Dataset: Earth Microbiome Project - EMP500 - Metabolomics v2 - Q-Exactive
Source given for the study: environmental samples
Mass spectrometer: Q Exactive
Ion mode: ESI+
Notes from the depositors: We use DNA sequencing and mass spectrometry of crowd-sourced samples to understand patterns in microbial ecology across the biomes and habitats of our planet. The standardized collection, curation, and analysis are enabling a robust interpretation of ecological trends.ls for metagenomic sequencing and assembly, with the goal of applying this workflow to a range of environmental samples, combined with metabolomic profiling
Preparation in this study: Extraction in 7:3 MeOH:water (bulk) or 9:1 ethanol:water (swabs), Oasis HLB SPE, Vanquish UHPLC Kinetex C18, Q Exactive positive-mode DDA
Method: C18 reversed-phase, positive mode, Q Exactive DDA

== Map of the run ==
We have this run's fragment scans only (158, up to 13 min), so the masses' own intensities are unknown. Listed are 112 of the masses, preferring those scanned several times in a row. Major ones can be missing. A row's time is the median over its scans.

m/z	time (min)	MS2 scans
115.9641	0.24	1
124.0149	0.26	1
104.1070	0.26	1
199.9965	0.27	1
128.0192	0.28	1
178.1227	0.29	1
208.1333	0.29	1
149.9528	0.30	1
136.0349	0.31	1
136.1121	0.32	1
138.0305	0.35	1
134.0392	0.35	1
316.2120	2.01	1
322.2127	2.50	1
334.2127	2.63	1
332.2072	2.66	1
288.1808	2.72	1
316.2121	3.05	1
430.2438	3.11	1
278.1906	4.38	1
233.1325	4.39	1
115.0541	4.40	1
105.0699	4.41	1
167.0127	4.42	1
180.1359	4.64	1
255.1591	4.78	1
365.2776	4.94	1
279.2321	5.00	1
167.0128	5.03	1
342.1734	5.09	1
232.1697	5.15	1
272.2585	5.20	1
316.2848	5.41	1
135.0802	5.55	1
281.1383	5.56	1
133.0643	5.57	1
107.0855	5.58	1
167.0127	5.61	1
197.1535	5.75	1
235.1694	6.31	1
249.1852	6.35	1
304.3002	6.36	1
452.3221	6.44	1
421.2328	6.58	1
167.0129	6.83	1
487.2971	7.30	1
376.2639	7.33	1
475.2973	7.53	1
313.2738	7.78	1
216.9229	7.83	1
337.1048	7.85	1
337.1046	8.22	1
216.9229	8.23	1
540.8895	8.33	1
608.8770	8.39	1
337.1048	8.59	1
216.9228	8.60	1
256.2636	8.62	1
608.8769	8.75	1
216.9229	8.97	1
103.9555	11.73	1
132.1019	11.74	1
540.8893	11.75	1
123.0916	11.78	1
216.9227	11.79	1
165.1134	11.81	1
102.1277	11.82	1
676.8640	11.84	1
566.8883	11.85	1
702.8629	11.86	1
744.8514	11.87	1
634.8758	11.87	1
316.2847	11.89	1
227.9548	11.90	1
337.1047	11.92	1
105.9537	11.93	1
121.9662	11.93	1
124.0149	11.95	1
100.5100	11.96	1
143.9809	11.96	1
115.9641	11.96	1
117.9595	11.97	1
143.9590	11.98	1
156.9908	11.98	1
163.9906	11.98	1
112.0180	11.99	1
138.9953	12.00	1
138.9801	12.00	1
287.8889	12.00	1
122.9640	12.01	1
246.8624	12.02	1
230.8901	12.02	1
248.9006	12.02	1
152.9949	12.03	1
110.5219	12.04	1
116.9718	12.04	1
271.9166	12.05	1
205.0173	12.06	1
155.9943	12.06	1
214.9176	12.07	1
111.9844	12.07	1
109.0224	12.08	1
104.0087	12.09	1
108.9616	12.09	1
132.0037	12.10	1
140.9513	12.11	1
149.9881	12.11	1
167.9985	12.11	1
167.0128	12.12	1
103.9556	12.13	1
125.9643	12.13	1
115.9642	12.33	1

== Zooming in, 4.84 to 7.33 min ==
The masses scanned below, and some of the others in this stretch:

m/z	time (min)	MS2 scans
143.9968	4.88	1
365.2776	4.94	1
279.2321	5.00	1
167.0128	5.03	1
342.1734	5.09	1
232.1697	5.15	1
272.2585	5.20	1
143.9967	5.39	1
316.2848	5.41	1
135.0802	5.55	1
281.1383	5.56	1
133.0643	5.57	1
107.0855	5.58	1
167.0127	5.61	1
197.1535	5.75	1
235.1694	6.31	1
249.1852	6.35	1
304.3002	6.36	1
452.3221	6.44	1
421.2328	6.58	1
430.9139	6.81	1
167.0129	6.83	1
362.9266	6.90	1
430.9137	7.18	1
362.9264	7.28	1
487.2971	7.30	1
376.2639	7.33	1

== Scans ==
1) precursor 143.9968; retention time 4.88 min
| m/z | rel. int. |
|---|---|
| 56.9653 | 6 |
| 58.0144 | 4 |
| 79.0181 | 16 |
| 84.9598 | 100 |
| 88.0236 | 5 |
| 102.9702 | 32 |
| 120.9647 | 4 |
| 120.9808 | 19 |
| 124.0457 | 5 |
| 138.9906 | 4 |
Probably not a sample metabolite as such: calcium adduct ion, CaC3H6NO3+. Estimated probability 0.58.

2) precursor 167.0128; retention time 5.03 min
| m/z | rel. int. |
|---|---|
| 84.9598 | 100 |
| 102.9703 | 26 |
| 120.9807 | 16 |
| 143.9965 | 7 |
Likely inorganic or metal-containing ion. Estimated probability 0.80.

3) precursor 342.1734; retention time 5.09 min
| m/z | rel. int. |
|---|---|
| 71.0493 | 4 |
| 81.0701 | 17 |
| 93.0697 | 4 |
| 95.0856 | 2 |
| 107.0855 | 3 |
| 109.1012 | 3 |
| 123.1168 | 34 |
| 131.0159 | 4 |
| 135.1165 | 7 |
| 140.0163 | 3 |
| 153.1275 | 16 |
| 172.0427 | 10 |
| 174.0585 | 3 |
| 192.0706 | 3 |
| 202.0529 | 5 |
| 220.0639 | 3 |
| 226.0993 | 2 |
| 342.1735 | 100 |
Best ion formula, uncertain: C17H28NO4S+. Estimated probability 0.75.
Peak formulas, by exact mass:
- m/z 342.1735 C17H28NO4S+ precursor
- m/z 220.0639 C8H14NO4S+ (C9H14 lost)
- m/z 202.0529 C8H12NO3S+ (C9H16O lost)
- m/z 174.0585 C7H12NO2S+ (C10H16O2 lost)
- m/z 172.0427 C7H10NO2S+ (C10H18O2 lost)
- m/z 153.1275 C10H17O+ (C7H11NO3S lost)
- m/z 140.0163 C6H6NOS+
- m/z 135.1165 C10H15+
- m/z 131.0159 C5H7O2S+
- m/z 123.1168 C9H15+
- m/z 109.1012 C8H13+
- m/z 107.0855 C8H11+
- m/z 95.0856 C7H11+
- m/z 93.0697 C7H9+
- m/z 81.0701 C6H9+
- m/z 71.0493 C4H7O+

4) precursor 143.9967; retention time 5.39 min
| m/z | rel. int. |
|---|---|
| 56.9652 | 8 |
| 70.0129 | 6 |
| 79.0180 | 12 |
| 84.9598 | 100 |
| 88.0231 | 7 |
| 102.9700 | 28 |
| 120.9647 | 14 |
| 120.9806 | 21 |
Likely inorganic or metal-containing ion. Estimated probability 0.80.

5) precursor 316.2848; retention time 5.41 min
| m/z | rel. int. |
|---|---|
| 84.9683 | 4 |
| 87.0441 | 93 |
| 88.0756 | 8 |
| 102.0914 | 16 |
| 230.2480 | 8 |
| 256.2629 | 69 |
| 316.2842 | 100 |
[M+H]+ of C18H37NO3; a weak lead is 2-[dodecyl(2-hydroxyethyl)amino]ethyl acetate, CCCCCCCCCCCCN(CCO)CCOC(C)=O or something close to it. Estimated probability 0.51.
Peak formulas, by exact mass:
- m/z 316.2842 C18H38NO3+ precursor
- m/z 256.2629 C16H34NO+ (C2H4O2 lost)
- m/z 230.2480 C14H32NO+ (C4H6O2 lost)
- m/z 102.0914 C5H12NO+
- m/z 88.0756 C4H10NO+
- m/z 87.0441 C4H7O2+
Chance of each structure for C18H37NO3 [M+H]+:
- 0.35 2-[dodecyl(2-hydroxyethyl)amino]ethyl acetate, CCCCCCCCCCCCN(CCO)CCOC(C)=O
- 0.65 other

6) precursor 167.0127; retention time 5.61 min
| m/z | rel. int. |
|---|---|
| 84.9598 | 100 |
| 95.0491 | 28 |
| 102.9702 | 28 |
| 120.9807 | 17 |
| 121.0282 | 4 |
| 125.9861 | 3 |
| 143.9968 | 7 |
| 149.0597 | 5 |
Likely inorganic or metal-containing ion. Estimated probability 0.80.

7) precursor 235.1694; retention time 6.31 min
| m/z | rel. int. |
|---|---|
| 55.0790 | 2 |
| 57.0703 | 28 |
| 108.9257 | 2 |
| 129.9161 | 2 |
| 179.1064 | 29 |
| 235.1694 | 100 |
[M+H]+ of C15H22O2; a weak lead is 3,5-Ditert-butyl-4-hydroxybenzaldehyde, CC(C)(C)c1cc(C=O)cc(C(C)(C)C)c1O or something close to it. Estimated probability 0.52.
Peak formulas, by exact mass:
- m/z 235.1694 C15H23O2+ precursor
- m/z 179.1064 C11H15O2+ (C4H8 lost)
- m/z 57.0703 C4H9+ (C11H14O2 lost)
Chance of each structure for C15H22O2 [M+H]+:
- 0.47 3,5-Ditert-butyl-4-hydroxybenzaldehyde, CC(C)(C)c1cc(C=O)cc(C(C)(C)C)c1O
- 0.10 3,5-Di-tert-butylsalicylaldehyde, CC(C)(C)c1cc(C=O)c(O)c(C(C)(C)C)c1
- 0.43 other

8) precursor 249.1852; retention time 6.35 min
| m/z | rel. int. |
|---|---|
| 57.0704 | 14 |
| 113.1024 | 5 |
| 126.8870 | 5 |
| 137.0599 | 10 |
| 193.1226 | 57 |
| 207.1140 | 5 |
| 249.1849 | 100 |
Likely 3',5'-Bis(tert-butyl)-4'-hydroxyacetophenone, CC(=O)c1cc(C(C)(C)C)c(O)c(C(C)(C)C)c1 (C16H24O2, [M+H]+). Estimated probability 0.75.
Peak formulas, by exact mass:
- m/z 249.1849 C16H25O2+ precursor
- m/z 193.1226 C12H17O2+ (C4H8 lost)
- m/z 137.0599 C8H9O2+ (C8H16 lost)
- m/z 57.0704 C4H9+ (C12H16O2 lost)
Chance of each structure for C16H24O2 [M+H]+:
- 0.75 3',5'-Bis(tert-butyl)-4'-hydroxyacetophenone, CC(=O)c1cc(C(C)(C)C)c(O)c(C(C)(C)C)c1
- 0.03 1-(3,5-ditert-butyl-2-hydroxyphenyl)ethanone, CC(=O)c1cc(C(C)(C)C)cc(C(C)(C)C)c1O
- 0.03 7-tert-butyl-2,2,8-trimethyl-3,4-dihydrochromen-6-ol, Cc1c2c(cc(O)c1C(C)(C)C)CCC(C)(C)O2
- 0.19 other

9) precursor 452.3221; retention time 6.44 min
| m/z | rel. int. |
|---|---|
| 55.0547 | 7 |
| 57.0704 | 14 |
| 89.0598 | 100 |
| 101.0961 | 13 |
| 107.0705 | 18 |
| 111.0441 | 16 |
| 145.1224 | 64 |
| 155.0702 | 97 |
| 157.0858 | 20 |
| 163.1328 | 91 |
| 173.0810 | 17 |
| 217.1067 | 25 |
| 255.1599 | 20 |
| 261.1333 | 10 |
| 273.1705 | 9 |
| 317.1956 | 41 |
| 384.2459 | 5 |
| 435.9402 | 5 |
Likely Bis[2-(2-butoxyethoxy)ethyl] hexandioate, CCCCOCCOCCOC(=O)CCCCC(=O)OCCOCCOCCCC (C22H42O8, [M+NH4]+). Estimated probability 0.71.
Peak formulas, by exact mass:
- m/z 217.1067 C10H17O5+
- m/z 173.0810 C8H13O4+
- m/z 163.1328 C8H19O3+
- m/z 157.0858 C8H13O3+
- m/z 155.0702 C8H11O3+
- m/z 145.1224 C8H17O2+
- m/z 111.0441 C6H7O2+
- m/z 107.0705 C4H11O3+
- m/z 101.0961 C6H13O+
- m/z 89.0598 C4H9O2+
- m/z 57.0704 C4H9+
- m/z 55.0547 C4H7+
Chance of each structure for C22H42O8 [M+NH4]+:
- 0.71 Bis[2-(2-butoxyethoxy)ethyl] hexandioate, CCCCOCCOCCOC(=O)CCCCC(=O)OCCOCCOCCCC
- 0.03 bis[2-(2-butoxyethoxy)ethyl] 2-propylpropanedioate, CCCCOCCOCCOC(=O)C(CCC)C(=O)OCCOCCOCCCC
- 0.26 other

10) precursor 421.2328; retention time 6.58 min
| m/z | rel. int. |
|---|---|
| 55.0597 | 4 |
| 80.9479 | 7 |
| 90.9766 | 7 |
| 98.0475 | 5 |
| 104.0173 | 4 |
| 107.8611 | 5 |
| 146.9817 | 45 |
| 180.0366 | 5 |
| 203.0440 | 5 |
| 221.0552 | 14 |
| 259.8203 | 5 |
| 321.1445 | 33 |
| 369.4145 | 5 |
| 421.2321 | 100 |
Likely Tri(butoxyethyl)phosphate, CCCCOCCOP(=O)(OCCOCCCC)OCCOCCCC (C18H39O7P, [M+Na]+). A better scan would help confirm this. Estimated probability 0.83.
Peak formulas, by exact mass:
- m/z 421.2321 C18H39NaO7P+ precursor
- m/z 321.1445 C12H27NaO6P+ (C6H12O lost)
- m/z 221.0552 C6H15NaO5P+
- m/z 203.0440 C6H13NaO4P+
- m/z 146.9817 C2H5NaO4P+
Chance of each structure for C18H39O7P [M+Na]+:
- 0.83 Tri(butoxyethyl)phosphate, CCCCOCCOP(=O)(OCCOCCCC)OCCOCCCC
- 0.17 other

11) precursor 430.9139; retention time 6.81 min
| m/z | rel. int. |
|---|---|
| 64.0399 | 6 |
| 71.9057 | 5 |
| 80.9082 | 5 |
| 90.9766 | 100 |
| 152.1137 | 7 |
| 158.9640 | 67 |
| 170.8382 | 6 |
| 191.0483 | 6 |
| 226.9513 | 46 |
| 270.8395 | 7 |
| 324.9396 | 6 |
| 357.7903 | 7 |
Likely salt cluster ion. Estimated probability 0.84.

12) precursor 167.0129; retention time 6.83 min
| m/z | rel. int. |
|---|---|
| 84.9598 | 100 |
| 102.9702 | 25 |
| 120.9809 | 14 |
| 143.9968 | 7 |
Likely inorganic or metal-containing ion. Estimated probability 0.80.

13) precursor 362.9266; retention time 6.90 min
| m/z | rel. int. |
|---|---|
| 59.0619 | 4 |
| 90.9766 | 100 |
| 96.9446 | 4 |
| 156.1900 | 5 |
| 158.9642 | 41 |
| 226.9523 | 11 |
Likely salt cluster ion. Estimated probability 0.94.

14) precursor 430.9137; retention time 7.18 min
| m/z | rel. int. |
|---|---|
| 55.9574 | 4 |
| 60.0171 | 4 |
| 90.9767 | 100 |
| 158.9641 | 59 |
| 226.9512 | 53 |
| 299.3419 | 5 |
Likely salt cluster ion. Estimated probability 0.84.

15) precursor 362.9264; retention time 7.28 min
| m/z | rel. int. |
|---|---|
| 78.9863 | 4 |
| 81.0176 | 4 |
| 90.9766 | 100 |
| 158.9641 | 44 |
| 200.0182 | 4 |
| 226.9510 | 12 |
Likely salt cluster ion. Estimated probability 0.94.

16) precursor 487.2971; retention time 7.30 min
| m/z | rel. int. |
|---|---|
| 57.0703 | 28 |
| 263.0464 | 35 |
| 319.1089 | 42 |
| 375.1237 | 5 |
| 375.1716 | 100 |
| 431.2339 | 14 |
[M+H]+ of C29H43O4P; best candidate, uncertain: CC(C)(C)c1cc2c(c(C(C)(C)C)c1)OP(=O)(O)Oc1c(cc(C(C)(C)C)cc1C(C)(C)C)C2. Estimated probability 0.53. Class: Organic phosphoric acids and derivatives.
Peak formulas, by exact mass:
- m/z 431.2339 C25H36O4P+ (C4H8 lost)
- m/z 375.1716 C21H28O4P+ (C8H16 lost)
- m/z 319.1089 C17H20O4P+ (C12H24 lost)
- m/z 263.0464 C13H12O4P+
- m/z 57.0703 C4H9+
Chance of each structure for C29H43O4P [M+H]+:
- 0.53 CC(C)(C)c1cc2c(c(C(C)(C)C)c1)OP(=O)(O)Oc1c(cc(C(C)(C)C)cc1C(C)(C)C)C2
- 0.04 CC(C)(C)c1ccc2c(C(C)(C)C)c1Cc1c(C(C)(C)C)ccc(c1C(C)(C)C)OP(=O)(O)O2
- 0.04 COP1(=O)Oc2c(cc(C(C)(C)C)cc2C(C)(C)C)-c2cc(C(C)(C)C)cc(C(C)(C)C)c2O1
- 0.04 CC(C)(C)c1cc2c(c(C(C)(C)C)c1)Cc1c(cc(C(C)(C)C)cc1C(C)(C)C)OP(=O)(O)O2
- 0.35 other

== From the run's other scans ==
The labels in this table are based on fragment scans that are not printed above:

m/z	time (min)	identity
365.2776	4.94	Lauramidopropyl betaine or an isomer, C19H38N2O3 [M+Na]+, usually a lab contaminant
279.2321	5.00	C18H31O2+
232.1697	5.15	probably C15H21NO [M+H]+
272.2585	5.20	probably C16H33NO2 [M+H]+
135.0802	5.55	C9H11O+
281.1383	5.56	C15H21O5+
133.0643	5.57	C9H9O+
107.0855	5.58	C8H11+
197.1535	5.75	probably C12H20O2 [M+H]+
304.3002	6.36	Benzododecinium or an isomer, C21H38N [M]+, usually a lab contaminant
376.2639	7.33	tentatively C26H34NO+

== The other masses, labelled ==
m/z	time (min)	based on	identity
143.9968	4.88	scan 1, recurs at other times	probably a calcium adduct ion (perhaps background, or a peak's tail)
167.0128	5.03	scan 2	probably an inorganic or metal-containing ion
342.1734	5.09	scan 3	tentatively C17H28NO4S+
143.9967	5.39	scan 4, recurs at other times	probably an inorganic or metal-containing ion (perhaps background, or a peak's tail)
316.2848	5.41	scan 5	tentatively 2-[dodecyl(2-hydroxyethyl)amino]ethyl acetate or an isomer, C18H37NO3 [M+H]+, usually a lab contaminant
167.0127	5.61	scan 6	probably an inorganic or metal-containing ion
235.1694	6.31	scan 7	tentatively 3,5-Ditert-butyl-4-hydroxybenzaldehyde or an isomer, C15H22O2 [M+H]+, usually a lab contaminant
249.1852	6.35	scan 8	likely 3',5'-Bis(tert-butyl)-4'-hydroxyacetophenone, C16H24O2 [M+H]+, usually a lab contaminant
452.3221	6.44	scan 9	likely Bis[2-(2-butoxyethoxy)ethyl] hexandioate, C22H42O8 [M+NH4]+, usually a lab contaminant
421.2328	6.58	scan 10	likely Tri(butoxyethyl)phosphate, C18H39O7P [M+Na]+, usually a lab contaminant
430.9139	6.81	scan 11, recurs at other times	probably a salt cluster ion (perhaps background, or a peak's tail)
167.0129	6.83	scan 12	probably an inorganic or metal-containing ion
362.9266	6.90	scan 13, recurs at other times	probably a salt cluster ion (perhaps background, or a peak's tail)
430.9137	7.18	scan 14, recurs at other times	probably a salt cluster ion (perhaps background, or a peak's tail)
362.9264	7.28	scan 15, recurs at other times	probably a salt cluster ion (perhaps background, or a peak's tail)
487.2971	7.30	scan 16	tentatively CC(C)(C)c1cc2c(c(C(C)(C)C)c1)OP(=O)(O)Oc1c(cc(C(C)(C)C)cc1C(C)(C)C)C2, C29H43O4P [M+H]+, usually a lab contaminant